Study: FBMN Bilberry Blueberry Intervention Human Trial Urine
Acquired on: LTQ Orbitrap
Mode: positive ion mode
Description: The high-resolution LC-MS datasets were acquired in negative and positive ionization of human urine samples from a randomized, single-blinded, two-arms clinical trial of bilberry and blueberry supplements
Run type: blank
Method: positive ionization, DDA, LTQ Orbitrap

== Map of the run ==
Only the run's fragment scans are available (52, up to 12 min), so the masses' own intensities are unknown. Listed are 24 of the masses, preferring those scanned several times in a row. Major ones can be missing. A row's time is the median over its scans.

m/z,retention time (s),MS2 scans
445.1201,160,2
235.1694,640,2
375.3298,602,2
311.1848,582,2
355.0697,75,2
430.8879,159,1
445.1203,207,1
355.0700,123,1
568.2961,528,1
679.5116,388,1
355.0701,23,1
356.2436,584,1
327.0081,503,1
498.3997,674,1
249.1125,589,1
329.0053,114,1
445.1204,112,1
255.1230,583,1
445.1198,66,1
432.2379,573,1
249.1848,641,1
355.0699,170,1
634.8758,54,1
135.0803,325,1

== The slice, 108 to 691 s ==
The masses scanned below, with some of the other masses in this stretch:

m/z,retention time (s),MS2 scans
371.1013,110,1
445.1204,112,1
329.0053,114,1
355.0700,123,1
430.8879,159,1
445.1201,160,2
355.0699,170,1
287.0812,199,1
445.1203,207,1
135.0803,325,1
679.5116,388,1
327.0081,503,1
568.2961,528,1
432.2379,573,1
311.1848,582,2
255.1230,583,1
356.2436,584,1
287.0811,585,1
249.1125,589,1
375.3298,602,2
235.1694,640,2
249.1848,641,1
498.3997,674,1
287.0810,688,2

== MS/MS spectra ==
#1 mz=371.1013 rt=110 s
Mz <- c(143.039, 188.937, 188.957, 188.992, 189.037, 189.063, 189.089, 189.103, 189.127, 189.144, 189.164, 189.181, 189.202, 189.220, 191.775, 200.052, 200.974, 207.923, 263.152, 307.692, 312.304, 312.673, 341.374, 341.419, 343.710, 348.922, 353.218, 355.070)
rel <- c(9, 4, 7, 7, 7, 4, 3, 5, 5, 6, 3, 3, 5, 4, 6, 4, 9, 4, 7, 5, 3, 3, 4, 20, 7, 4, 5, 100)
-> Fragments: 355.070 C16H12ClN6O2+, 189.103 C11H13N2O+. Ion formula probably C17H16ClN6O2+.

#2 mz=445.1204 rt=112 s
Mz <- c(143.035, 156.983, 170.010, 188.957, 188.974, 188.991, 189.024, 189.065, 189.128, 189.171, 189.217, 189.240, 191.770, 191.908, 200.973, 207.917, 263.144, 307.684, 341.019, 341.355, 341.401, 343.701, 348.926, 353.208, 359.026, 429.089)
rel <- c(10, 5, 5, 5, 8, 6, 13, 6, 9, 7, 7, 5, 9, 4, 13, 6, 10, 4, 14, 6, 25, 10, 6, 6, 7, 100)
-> Reads as siloxane background ion. A better scan would help confirm this.

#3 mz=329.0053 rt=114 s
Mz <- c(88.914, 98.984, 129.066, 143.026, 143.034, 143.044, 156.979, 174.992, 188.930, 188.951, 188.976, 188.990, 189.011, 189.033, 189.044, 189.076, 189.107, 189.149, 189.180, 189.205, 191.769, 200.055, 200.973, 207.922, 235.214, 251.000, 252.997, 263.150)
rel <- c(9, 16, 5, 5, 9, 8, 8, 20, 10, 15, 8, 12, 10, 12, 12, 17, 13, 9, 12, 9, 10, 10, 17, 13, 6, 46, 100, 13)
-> No annotation.

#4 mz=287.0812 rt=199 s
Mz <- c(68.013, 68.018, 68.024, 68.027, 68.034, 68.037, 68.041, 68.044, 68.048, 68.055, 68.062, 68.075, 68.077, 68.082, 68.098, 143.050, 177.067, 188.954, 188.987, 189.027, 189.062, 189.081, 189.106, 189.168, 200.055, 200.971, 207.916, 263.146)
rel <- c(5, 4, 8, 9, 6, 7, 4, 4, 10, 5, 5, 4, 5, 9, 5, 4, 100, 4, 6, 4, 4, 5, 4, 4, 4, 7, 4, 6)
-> No confident match or formula.

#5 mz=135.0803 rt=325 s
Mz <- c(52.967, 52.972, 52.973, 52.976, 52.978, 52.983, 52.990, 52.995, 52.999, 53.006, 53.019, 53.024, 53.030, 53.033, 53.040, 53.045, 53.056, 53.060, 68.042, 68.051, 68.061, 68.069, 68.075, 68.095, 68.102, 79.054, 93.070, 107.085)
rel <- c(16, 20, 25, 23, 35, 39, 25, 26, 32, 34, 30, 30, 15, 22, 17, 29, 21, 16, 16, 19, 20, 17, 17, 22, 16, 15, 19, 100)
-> Mass differences fit CO to 107.085, C2H2O to 93.070. Peaks explained: 107.085 C8H11+, 93.070 C7H9+, 79.054 C6H7+. Composition C9H11O+; not identified further. Some main peaks are unassigned, so the spectrum may be mixed.

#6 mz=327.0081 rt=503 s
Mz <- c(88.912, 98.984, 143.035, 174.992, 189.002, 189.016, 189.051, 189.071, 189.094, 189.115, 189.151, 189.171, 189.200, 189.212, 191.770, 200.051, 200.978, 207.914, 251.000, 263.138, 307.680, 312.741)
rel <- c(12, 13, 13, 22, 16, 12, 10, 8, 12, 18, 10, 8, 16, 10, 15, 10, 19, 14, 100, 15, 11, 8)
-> Composition C9H19Cl3O4P+; not identified further.

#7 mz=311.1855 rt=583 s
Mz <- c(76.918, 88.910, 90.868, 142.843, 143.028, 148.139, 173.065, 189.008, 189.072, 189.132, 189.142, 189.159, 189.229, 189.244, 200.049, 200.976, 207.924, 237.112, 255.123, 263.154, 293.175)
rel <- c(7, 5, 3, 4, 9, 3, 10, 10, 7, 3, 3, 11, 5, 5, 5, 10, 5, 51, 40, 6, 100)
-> Mass differences fit H2O to 293.175, C4H8 to 255.123. Ion formula probably C17H27O5+. A better scan would help confirm this.

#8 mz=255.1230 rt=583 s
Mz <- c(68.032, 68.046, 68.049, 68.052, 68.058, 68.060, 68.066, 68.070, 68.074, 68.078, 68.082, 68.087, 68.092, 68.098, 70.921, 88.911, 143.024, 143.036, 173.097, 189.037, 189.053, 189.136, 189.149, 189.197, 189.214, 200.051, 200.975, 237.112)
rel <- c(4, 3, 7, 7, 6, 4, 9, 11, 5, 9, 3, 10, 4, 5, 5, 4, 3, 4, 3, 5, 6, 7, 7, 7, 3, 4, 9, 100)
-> Mass differences fit H2O to 237.112. Ion formula probably C13H19O5+. A better scan would help confirm this.

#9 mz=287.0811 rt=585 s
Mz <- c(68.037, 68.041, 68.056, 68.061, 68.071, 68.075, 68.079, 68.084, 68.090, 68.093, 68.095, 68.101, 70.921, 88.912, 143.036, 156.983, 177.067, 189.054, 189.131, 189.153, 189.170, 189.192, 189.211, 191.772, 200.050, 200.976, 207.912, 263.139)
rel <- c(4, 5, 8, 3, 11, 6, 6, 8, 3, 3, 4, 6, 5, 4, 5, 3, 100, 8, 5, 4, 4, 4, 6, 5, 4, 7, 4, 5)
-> Ion formula probably C9H21O6P2+. A better scan would help confirm this.
Structure candidates for C9H20O6P2 [M+H]+, most likely first: CCC1(COP(C)(=O)OC)COP(C)(=O)OC1 (0.24); something else (0.76)

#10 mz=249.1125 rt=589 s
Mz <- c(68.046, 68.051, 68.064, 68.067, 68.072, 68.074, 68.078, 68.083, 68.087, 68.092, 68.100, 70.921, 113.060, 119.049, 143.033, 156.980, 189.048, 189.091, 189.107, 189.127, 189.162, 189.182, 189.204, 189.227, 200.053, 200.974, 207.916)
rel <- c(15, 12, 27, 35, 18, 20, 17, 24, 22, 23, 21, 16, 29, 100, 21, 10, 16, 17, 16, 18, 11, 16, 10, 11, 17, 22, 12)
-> Mass differences fit C2H4O2 to 189.091.

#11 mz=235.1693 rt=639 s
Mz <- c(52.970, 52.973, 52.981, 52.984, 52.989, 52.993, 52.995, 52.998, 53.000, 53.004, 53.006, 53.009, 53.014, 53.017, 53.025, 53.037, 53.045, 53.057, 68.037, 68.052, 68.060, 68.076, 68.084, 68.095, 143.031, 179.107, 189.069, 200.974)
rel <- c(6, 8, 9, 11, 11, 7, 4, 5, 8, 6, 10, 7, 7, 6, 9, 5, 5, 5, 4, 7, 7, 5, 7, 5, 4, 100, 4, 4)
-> Mass differences fit C4H8 to 179.107. Ion formula probably C15H23O2+.

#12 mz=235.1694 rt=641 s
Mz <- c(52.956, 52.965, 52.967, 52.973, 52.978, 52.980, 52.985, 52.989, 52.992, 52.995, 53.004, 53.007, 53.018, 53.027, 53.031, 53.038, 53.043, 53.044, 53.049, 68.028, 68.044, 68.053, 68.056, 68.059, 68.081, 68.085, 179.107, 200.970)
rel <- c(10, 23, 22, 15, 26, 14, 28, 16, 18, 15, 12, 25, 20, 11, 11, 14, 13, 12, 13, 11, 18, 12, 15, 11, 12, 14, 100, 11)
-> Mass differences fit C4H8 to 179.107. Fragments: 179.107 C11H15O2+, 53.038 C4H5+. Ion formula probably C15H23O2+. Some main peaks are unassigned, so the spectrum may be mixed.

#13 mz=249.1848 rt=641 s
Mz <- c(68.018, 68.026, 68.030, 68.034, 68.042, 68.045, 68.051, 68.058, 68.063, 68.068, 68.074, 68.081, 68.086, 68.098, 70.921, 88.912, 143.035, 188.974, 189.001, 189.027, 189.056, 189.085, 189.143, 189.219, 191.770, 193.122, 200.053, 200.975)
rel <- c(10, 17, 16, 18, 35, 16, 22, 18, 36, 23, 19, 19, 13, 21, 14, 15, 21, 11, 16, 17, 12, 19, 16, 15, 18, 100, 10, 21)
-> Mass differences fit C4H8 to 193.122. Ion formula probably C16H25O2+. Some main peaks are unassigned, so the spectrum may be mixed.

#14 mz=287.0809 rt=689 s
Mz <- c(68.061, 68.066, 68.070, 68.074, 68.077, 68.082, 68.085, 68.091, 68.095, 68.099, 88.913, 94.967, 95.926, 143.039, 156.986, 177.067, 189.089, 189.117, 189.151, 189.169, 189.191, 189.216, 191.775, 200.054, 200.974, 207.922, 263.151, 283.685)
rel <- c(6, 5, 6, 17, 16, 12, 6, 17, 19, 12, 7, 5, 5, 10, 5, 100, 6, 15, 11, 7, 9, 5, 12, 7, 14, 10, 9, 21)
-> Ion formula probably C9H21O6P2+. A better scan would help confirm this. Some main peaks are unassigned, so the spectrum may be mixed.

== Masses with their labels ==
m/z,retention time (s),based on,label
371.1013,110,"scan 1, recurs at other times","tentatively C17H16ClN6O2+ (perhaps background, or a peak's tail)"
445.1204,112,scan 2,probably a siloxane background ion
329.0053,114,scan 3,unknown
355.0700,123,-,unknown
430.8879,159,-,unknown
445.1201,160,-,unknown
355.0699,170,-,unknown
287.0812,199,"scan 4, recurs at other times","unknown (perhaps background, or a peak's tail)"
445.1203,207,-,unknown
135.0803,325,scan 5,probably C9H11O+ (the spectrum may be mixed)
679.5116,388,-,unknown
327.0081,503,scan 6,probably C9H19Cl3O4P+
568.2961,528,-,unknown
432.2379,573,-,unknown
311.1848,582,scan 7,tentatively C17H27O5+
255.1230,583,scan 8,tentatively C13H19O5+
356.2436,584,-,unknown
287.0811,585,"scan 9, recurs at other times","tentatively C9H21O6P2+ (perhaps background, or a peak's tail)"
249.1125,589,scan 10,unknown
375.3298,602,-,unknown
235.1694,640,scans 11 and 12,tentatively C15H23O2+
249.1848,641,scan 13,tentatively C16H25O2+ (the spectrum may be mixed)
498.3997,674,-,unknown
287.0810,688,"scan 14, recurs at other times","tentatively C9H21O6P2+ (the spectrum may be mixed) (perhaps background, or a peak's tail)"